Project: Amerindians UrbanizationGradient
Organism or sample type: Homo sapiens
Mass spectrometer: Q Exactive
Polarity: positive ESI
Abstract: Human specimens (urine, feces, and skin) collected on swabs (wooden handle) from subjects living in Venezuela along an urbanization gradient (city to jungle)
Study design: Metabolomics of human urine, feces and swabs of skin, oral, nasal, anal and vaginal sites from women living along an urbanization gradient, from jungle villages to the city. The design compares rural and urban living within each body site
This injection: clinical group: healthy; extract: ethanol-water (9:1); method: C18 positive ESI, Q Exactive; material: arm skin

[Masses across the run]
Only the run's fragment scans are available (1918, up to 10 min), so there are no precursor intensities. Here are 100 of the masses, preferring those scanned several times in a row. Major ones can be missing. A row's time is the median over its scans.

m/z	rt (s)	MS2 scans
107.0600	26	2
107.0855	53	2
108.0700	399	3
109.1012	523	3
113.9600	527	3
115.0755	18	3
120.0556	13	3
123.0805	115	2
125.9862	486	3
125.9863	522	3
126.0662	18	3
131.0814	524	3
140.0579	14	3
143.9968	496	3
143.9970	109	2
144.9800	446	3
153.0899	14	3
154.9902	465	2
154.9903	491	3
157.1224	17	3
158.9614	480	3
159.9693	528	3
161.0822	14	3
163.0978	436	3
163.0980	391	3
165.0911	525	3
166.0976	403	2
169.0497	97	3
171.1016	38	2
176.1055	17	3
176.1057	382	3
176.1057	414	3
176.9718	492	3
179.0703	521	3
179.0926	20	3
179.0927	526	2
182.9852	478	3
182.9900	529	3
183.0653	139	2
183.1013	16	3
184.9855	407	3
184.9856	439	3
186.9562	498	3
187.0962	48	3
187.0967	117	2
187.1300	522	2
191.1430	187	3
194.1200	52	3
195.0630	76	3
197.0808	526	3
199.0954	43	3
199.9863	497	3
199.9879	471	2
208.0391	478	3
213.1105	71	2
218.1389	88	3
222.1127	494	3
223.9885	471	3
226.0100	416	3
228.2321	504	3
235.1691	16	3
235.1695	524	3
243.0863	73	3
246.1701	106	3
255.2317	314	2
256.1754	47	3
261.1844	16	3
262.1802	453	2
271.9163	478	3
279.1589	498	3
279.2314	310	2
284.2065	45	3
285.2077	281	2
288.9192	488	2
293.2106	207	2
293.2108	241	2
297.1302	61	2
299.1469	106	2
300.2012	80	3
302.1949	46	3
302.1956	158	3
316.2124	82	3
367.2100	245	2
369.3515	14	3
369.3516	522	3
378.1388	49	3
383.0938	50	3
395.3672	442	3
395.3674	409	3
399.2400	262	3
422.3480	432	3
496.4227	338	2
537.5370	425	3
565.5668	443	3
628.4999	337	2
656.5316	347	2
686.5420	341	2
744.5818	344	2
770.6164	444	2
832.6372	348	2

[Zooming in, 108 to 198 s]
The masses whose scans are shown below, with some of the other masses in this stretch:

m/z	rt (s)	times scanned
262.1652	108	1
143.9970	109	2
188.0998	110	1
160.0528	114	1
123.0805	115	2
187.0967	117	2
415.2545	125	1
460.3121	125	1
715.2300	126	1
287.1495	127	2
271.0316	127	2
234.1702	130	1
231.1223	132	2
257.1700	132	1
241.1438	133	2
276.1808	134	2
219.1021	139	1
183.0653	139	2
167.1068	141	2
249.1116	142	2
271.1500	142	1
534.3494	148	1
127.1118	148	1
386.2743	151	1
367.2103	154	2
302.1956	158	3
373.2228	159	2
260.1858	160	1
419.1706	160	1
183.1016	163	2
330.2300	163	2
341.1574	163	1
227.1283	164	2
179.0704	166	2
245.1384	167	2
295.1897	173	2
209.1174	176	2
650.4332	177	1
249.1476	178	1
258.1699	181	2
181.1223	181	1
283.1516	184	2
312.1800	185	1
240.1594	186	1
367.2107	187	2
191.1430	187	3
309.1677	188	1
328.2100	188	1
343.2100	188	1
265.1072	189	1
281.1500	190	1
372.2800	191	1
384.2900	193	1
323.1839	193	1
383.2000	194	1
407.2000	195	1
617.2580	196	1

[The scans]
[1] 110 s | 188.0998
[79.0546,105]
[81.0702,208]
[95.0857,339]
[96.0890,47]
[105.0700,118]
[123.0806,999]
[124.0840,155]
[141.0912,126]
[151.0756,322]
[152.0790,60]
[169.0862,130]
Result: Likely formula C9H14O4 ([M+H]+, ion C9H15O4+). The selected precursor is its M+1 isotope peak.

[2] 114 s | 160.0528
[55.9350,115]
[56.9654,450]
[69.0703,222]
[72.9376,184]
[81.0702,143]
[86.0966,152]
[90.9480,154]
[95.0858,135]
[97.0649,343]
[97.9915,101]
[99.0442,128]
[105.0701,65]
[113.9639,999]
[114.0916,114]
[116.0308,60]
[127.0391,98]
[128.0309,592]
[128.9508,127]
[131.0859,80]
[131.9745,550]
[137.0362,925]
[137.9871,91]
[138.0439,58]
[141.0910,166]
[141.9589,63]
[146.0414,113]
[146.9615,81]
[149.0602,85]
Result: By mass alone: 97.0649 C6H9O+, 95.0858 C7H11+, 81.0702 C6H9+, 69.0703 C5H9+. No confident formula. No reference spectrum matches.

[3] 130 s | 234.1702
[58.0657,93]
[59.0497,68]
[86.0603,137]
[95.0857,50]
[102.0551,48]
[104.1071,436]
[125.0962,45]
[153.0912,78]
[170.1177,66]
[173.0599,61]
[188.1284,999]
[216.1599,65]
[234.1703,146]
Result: Composition C11H24NO4+; not identified further. Class: Organooxygen compounds.
Fragment ions:
58.0657 C3H8N+ loss of C8H16O4
59.0497 C3H7O+ loss of C8H17NO3
86.0603 C4H8NO+ loss of C7H16O3
95.0857 C7H11+
102.0551 C4H8NO2+ loss of C7H16O2
104.1071 C5H14NO+ loss of C6H10O3
153.0912 C9H13O2+
170.1177 C9H16NO2+
188.1284 C9H18NO3+ loss of C2H6O
216.1599 C11H22NO3+ loss of H2O
234.1703 precursor

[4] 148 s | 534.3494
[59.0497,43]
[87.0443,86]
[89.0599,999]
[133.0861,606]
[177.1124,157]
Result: Likely formula C23H48O12 ([M+NH4]+, ion C23H52NO12+). Class: Organooxygen compounds.
Fragment ions:
59.0497 C3H7O+
87.0443 C4H7O2+
89.0599 C4H9O2+
133.0861 C6H13O3+
177.1124 C8H17O4+

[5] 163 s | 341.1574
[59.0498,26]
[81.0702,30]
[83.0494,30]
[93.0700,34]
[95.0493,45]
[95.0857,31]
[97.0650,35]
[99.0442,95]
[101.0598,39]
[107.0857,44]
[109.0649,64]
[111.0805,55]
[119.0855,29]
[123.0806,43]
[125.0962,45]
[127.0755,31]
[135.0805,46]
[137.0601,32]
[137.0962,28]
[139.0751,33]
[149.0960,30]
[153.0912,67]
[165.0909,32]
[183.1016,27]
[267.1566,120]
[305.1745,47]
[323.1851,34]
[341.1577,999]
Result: Likely formula C15H26O7 ([M+Na]+, ion C15H26NaO7+). This ion alone may not settle the call.
Fragment ions:
59.0498 C3H7O+
81.0702 C6H9+
83.0494 C5H7O+
93.0700 C7H9+
95.0493 C6H7O+
95.0857 C7H11+
97.0650 C6H9O+
99.0442 C5H7O2+
101.0598 C5H9O2+
107.0857 C8H11+
109.0649 C7H9O+
111.0805 C7H11O+
119.0855 C9H11+
127.0755 C7H11O2+
135.0805 C9H11O+
137.0601 C8H9O2+
137.0962 C9H13O+
139.0751 C8H11O2+
149.0960 C10H13O+
153.0912 C9H13O2+ loss of C6H13NaO5
165.0909 C10H13O2+
183.1016 C10H15O3+ loss of C5H11NaO4
267.1566 C13H24NaO4+ loss of C2H2O3
341.1577 precursor

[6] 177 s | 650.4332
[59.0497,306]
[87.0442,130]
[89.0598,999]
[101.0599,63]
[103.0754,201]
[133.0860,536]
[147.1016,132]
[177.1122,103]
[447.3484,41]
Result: Likely formula C29H60O14 ([M+NH4]+, ion C29H64NO14+). Class: Organooxygen compounds.
Fragment ions:
59.0497 C3H7O+
87.0442 C4H7O2+
89.0598 C4H9O2+
101.0599 C5H9O2+
103.0754 C5H11O2+
133.0860 C6H13O3+
147.1016 C7H15O3+
177.1122 C8H17O4+

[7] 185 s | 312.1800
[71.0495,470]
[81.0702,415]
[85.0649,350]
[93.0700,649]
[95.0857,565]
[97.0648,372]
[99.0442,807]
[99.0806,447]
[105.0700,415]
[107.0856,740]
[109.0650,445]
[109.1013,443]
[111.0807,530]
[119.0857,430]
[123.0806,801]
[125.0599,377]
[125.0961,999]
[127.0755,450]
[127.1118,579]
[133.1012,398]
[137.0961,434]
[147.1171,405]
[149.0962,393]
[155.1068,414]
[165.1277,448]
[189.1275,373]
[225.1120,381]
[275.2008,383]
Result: Ion formula probably C16H26NO5+. A better scan would help confirm this.
Fragment ions:
71.0495 C4H7O+
81.0702 C6H9+
85.0649 C5H9O+
93.0700 C7H9+
95.0857 C7H11+
97.0648 C6H9O+
99.0442 C5H7O2+
99.0806 C6H11O+
105.0700 C8H9+
107.0856 C8H11+
109.0650 C7H9O+
109.1013 C8H13+
111.0807 C7H11O+
119.0857 C9H11+ loss of C7H15NO5
125.0599 C7H9O2+ loss of C9H17NO3
127.0755 C7H11O2+ loss of C9H15NO3
127.1118 C8H15O+ loss of C8H11NO4
133.1012 C10H13+ loss of C6H13NO5
137.0961 C9H13O+ loss of C7H13NO4
147.1171 C11H15+ loss of C5H11NO5
149.0962 C10H13O+ loss of C6H13NO4
155.1068 C9H15O2+ loss of C7H11NO3
165.1277 C11H17O+ loss of C5H9NO4
189.1275 C13H17O+ loss of C3H9NO4
225.1120 C12H17O4+ loss of C4H9NO

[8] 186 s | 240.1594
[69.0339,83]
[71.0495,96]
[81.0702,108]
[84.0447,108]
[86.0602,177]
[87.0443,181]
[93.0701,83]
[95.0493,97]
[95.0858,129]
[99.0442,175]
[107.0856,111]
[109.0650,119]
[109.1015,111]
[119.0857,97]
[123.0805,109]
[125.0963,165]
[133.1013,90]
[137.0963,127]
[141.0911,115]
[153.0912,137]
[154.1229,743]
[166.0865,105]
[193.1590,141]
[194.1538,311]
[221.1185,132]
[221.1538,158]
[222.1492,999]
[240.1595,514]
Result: Composition C13H22NO3+; not identified further.
Fragment ions:
69.0339 C4H5O+ loss of C9H17NO2
71.0495 C4H7O+ loss of C9H15NO2
81.0702 C6H9+ loss of C7H13NO3
84.0447 C4H6NO+ loss of C9H16O2
86.0602 C4H8NO+ loss of C9H14O2
87.0443 C4H7O2+ loss of C9H15NO
93.0701 C7H9+ loss of C6H13NO3
95.0493 C6H7O+ loss of C7H15NO2
95.0858 C7H11+ loss of C6H11NO3
99.0442 C5H7O2+ loss of C8H15NO
107.0856 C8H11+ loss of C5H11NO3
109.0650 C7H9O+ loss of C6H13NO2
109.1015 C8H13+ loss of C5H9NO3
119.0857 C9H11+ loss of C4H11NO3
133.1013 C10H13+ loss of C3H9NO3
137.0963 C9H13O+ loss of C4H9NO2
141.0911 C8H13O2+ loss of C5H9NO
153.0912 C9H13O2+ loss of C4H9NO
154.1229 C9H16NO+ loss of C4H6O2
166.0865 C9H12NO2+ loss of C4H10O
194.1538 C12H20NO+ loss of CH2O2
222.1492 C13H20NO2+ loss of H2O
240.1595 precursor

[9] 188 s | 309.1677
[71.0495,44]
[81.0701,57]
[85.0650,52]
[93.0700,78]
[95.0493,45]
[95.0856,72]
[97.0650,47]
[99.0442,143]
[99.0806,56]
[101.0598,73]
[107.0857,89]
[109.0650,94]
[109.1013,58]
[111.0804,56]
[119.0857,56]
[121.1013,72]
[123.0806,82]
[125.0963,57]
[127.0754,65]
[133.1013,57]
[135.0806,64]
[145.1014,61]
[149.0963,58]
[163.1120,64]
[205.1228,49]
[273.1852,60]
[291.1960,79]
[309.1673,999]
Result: Ion formula probably C15H26NaO5+. This ion alone may not settle the call.
Fragment ions:
71.0495 C4H7O+
81.0701 C6H9+
85.0650 C5H9O+
93.0700 C7H9+
95.0493 C6H7O+
95.0856 C7H11+
97.0650 C6H9O+
99.0442 C5H7O2+
99.0806 C6H11O+
101.0598 C5H9O2+
107.0857 C8H11+
109.0650 C7H9O+
109.1013 C8H13+
111.0804 C7H11O+ loss of C8H15NaO4
119.0857 C9H11+
127.0754 C7H11O2+ loss of C8H15NaO3
133.1013 C10H13+
135.0806 C9H11O+
145.1014 C11H13+
149.0963 C10H13O+
163.1120 C11H15O+
205.1228 C13H17O2+
309.1673 precursor

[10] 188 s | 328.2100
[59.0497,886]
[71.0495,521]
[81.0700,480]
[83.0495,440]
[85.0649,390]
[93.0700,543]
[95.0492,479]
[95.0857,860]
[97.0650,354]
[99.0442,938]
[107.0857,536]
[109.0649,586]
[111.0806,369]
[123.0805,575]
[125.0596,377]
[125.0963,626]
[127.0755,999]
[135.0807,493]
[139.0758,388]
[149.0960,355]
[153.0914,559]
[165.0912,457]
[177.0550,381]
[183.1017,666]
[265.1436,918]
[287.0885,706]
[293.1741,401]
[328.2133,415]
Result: Ion formula probably C17H30NO5+. A better scan would help confirm this.
Fragment ions:
59.0497 C3H7O+
71.0495 C4H7O+
81.0700 C6H9+
83.0495 C5H7O+
85.0649 C5H9O+
93.0700 C7H9+
95.0492 C6H7O+
95.0857 C7H11+
97.0650 C6H9O+
99.0442 C5H7O2+
107.0857 C8H11+
109.0649 C7H9O+
111.0806 C7H11O+
125.0596 C7H9O2+
127.0755 C7H11O2+
135.0807 C9H11O+ loss of C8H19NO4
139.0758 C8H11O2+ loss of C9H19NO3
149.0960 C10H13O+ loss of C7H17NO4
153.0914 C9H13O2+ loss of C8H17NO3
165.0912 C10H13O2+ loss of C7H17NO3
177.0550 C10H9O3+
183.1017 C10H15O3+ loss of C7H15NO2
265.1436 C15H21O4+
293.1741 C17H25O4+ loss of H2O + NH3
328.2133 precursor

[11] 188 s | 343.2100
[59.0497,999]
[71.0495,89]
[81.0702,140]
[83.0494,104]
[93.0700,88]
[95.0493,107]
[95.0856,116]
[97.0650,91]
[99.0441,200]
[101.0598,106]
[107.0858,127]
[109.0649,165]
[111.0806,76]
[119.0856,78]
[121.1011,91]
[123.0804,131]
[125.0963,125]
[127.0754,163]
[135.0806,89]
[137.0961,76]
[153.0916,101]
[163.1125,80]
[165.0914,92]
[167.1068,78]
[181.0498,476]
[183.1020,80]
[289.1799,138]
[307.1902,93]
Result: Likely formula C18H30O6 ([M+H]+, ion C18H31O6+).
Fragment ions:
59.0497 C3H7O+
71.0495 C4H7O+
81.0702 C6H9+
83.0494 C5H7O+
93.0700 C7H9+
95.0493 C6H7O+
95.0856 C7H11+
97.0650 C6H9O+
99.0441 C5H7O2+
101.0598 C5H9O2+
107.0858 C8H11+
109.0649 C7H9O+
111.0806 C7H11O+
119.0856 C9H11+
127.0754 C7H11O2+
135.0806 C9H11O+
137.0961 C9H13O+
153.0916 C9H13O2+ loss of C9H18O4
163.1125 C11H15O+ loss of C7H16O5
165.0914 C10H13O2+ loss of C8H18O4
167.1068 C10H15O2+ loss of C8H16O4
181.0498 C9H9O4+
183.1020 C10H15O3+ loss of C8H16O3
289.1799 C18H25O3+ loss of 3 H2O
307.1902 C18H27O4+ loss of 2 H2O

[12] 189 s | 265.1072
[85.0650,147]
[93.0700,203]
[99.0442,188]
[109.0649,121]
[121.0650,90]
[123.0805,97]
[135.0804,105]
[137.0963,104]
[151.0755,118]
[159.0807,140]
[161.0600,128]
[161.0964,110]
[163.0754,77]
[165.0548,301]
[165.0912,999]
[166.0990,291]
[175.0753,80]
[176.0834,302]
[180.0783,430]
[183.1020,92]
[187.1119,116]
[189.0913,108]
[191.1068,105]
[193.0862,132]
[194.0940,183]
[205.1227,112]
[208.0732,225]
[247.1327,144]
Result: Likely formula C14H16O5 ([M+H]+, ion C14H17O5+).
Fragment ions:
85.0650 C5H9O+ loss of C9H8O4
93.0700 C7H9+ loss of C7H8O5
99.0442 C5H7O2+ loss of C9H10O3
109.0649 C7H9O+ loss of C7H8O4
121.0650 C8H9O+ loss of C6H8O4
135.0804 C9H11O+ loss of C5H6O4
137.0963 C9H13O+ loss of C5H4O4
151.0755 C9H11O2+ loss of C5H6O3
159.0807 C11H11O+ loss of C3H6O4
161.0600 C10H9O2+ loss of C4H8O3
161.0964 C11H13O+ loss of C3H4O4
163.0754 C10H11O2+ loss of C4H6O3
165.0548 C9H9O3+ loss of C5H8O2
165.0912 C10H13O2+ loss of C4H4O3
166.0990 C10H14O2+•
175.0753 C11H11O2+ loss of C3H6O3
176.0834 C11H12O2+•
180.0783 C10H12O3+•
183.1020 C10H15O3+ loss of C4H2O2
187.1119 C13H15O+ loss of CH2O4
189.0913 C12H13O2+ loss of C2H4O3
191.1068 C12H15O2+ loss of C2H2O3
193.0862 C11H13O3+ loss of C3H4O2
194.0940 C11H14O3+•
208.0732 C11H12O4+•

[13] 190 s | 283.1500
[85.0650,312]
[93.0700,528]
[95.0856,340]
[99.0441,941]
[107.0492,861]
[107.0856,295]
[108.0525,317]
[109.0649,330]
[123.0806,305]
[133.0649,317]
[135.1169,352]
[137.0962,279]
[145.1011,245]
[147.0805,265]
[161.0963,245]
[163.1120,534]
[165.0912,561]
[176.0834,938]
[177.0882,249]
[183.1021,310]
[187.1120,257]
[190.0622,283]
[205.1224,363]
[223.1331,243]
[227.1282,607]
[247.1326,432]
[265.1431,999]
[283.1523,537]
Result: Ion formula probably C13H24NaO5+. This ion alone may not settle the call.
Fragment ions:
85.0650 C5H9O+ loss of C8H15NaO4
93.0700 C7H9+
95.0856 C7H11+ loss of C6H13NaO5
99.0441 C5H7O2+ loss of C8H17NaO3
107.0492 C7H7O+
107.0856 C8H11+
109.0649 C7H9O+
133.0649 C9H9O+
135.1169 C10H15+
137.0962 C9H13O+
145.1011 C11H13+
147.0805 C10H11O+
161.0963 C11H13O+
163.1120 C11H15O+
165.0912 C10H13O2+
183.1021 C10H15O3+
187.1120 C13H15O+
205.1224 C13H17O2+
223.1331 C13H19O3+
227.1282 C12H19O4+
283.1523 precursor

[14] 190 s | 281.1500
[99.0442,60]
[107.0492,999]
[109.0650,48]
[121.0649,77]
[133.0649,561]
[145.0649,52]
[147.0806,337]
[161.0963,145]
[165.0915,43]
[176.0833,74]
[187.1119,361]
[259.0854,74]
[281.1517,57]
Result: By mass alone: 121.0649 C8H9O+, 107.0492 C7H7O+, 99.0442 C5H7O2+. Tentative formulas, best first: C14H21N2O4+, score 0.40. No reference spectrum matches.

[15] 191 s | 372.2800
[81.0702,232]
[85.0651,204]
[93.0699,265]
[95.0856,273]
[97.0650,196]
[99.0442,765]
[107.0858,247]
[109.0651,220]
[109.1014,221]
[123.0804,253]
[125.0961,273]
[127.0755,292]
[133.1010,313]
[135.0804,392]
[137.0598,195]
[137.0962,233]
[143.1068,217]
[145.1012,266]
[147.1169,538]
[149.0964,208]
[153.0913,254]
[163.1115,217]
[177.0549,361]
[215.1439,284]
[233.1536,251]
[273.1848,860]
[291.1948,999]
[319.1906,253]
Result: By mass alone: 149.0964 C10H13O+, 147.1169 C11H15+, 145.1012 C11H13+, 143.1068 C8H15O2+, 137.0962 C9H13O+, 133.1010 C10H13+, 127.0755 C7H11O2+, 109.1014 C8H13+, 109.0651 C7H9O+, 107.0858 C8H11+, 99.0442 C5H7O2+, 97.0650 C6H9O+, 95.0856 C7H11+, 93.0699 C7H9+, 85.0651 C5H9O+, 81.0702 C6H9+. No confident formula. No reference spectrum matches.

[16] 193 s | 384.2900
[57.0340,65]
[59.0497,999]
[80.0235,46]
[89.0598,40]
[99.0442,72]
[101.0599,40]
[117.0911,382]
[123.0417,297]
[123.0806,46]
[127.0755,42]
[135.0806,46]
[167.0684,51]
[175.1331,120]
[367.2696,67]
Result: By mass alone: 117.0911 C6H13O2+, 99.0442 C5H7O2+, 59.0497 C3H7O+, 57.0340 C3H5O+. Tentative formulas, best first: C25H38NO2+, score 0.28. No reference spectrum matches.

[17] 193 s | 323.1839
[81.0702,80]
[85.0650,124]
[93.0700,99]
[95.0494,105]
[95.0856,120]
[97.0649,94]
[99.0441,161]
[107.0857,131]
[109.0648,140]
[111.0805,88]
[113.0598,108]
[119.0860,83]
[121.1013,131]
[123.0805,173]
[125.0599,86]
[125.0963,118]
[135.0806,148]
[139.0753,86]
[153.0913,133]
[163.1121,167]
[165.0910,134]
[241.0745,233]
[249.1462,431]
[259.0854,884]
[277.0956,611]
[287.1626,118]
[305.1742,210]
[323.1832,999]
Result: Ion formula probably C16H28NaO5+. A better scan would help confirm this.
Fragment ions:
81.0702 C6H9+
85.0650 C5H9O+
93.0700 C7H9+
95.0494 C6H7O+
95.0856 C7H11+
97.0649 C6H9O+
99.0441 C5H7O2+
107.0857 C8H11+
109.0648 C7H9O+
111.0805 C7H11O+
113.0598 C6H9O2+
119.0860 C9H11+
125.0599 C7H9O2+ loss of C9H19NaO3
135.0806 C9H11O+
139.0753 C8H11O2+ loss of C8H17NaO3
153.0913 C9H13O2+ loss of C7H15NaO3
163.1121 C11H15O+
165.0910 C10H13O2+
249.1462 C13H22NaO3+ loss of C3H6O2
305.1742 C16H26NaO4+ loss of H2O
323.1832 precursor

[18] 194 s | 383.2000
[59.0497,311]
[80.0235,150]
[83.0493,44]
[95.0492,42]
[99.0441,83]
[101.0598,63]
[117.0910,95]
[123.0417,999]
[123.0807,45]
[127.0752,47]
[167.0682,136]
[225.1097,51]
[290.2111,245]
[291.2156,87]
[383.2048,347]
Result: By mass alone: 99.0441 C5H7O2+, 59.0497 C3H7O+. No confident formula. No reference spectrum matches.

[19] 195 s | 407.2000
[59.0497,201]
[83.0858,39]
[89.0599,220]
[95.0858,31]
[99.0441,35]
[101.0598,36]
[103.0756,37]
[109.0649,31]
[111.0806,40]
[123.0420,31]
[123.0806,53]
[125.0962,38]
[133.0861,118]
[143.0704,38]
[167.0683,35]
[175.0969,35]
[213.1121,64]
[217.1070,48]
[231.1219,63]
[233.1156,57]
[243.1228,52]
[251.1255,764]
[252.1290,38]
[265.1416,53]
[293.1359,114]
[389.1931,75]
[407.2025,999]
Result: By mass alone: 143.0704 C7H11O3+, 133.0861 C6H13O3+, 111.0806 C7H11O+, 89.0599 C4H9O2+, 83.0858 C6H11+, 59.0497 C3H7O+. No confident formula. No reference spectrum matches.

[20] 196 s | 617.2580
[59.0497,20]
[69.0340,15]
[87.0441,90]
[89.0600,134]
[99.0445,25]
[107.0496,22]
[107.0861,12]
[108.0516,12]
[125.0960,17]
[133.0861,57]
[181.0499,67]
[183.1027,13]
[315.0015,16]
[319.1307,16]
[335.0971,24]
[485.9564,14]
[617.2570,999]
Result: Ion formula probably C30H42NaO12+. A better scan would help confirm this.
Fragment ions:
59.0497 C3H7O+
69.0340 C4H5O+
87.0441 C4H7O2+
89.0600 C4H9O2+
99.0445 C5H7O2+
107.0496 C7H7O+
107.0861 C8H11+
133.0861 C6H13O3+
181.0499 C9H9O4+
183.1027 C10H15O3+
319.1307 C19H20NaO3+
335.0971 C13H19O10+
617.2570 precursor

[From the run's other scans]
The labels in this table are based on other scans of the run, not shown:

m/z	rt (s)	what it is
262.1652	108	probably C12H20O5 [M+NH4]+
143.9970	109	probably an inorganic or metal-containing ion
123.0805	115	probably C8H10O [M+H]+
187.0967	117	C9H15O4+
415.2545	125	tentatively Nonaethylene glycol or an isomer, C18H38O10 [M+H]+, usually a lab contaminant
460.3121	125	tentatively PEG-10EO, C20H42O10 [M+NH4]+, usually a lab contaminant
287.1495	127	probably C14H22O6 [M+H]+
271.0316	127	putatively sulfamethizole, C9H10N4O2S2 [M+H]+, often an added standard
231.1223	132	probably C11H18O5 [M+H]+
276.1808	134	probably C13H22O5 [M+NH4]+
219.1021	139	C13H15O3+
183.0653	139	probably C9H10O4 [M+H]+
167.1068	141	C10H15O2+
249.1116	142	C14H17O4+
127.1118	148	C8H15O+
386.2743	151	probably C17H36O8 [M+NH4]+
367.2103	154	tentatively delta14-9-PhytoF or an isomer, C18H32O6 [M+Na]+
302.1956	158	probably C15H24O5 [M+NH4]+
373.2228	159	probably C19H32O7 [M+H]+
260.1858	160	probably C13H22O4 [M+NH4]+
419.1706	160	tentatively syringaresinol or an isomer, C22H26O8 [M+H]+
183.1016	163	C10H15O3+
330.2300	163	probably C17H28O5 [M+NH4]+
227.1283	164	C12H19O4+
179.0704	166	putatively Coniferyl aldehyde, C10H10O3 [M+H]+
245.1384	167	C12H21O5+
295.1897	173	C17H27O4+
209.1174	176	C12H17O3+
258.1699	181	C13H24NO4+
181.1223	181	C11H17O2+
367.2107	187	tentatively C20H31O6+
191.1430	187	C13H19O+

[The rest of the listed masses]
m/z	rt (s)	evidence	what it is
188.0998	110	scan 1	perhaps an isotope peak of C9H15O4+
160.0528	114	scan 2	no label
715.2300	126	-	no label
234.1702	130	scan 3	C11H24NO4+
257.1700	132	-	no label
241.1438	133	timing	probably [M+H-H2O]+ of the molecule that gives 276.1808 (C13H22O5)
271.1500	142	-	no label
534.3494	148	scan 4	probably C23H48O12 [M+NH4]+, in a PEG-type series, so probably a contaminant
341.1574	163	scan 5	probably C15H26O7 [M+Na]+
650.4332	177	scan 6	probably C29H60O14 [M+NH4]+
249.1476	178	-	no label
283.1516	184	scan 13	tentatively C13H24NaO5+
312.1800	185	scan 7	tentatively C16H26NO5+
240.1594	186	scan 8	C13H22NO3+
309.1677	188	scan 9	tentatively C15H26NaO5+
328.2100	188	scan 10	tentatively C17H30NO5+
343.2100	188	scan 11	probably C18H30O6 [M+H]+
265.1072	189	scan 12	probably C14H16O5 [M+H]+
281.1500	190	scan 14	no label
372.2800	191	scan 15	no label
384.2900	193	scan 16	no label
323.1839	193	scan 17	tentatively C16H28NaO5+
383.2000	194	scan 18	no label
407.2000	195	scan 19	no label
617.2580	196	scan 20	tentatively C30H42NaO12+

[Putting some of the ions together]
- At 134 s, 2 masses probably come from one molecule, C13H22O5: 276.1808 [M+NH4]+ and 241.1438 [M+H-H2O]+.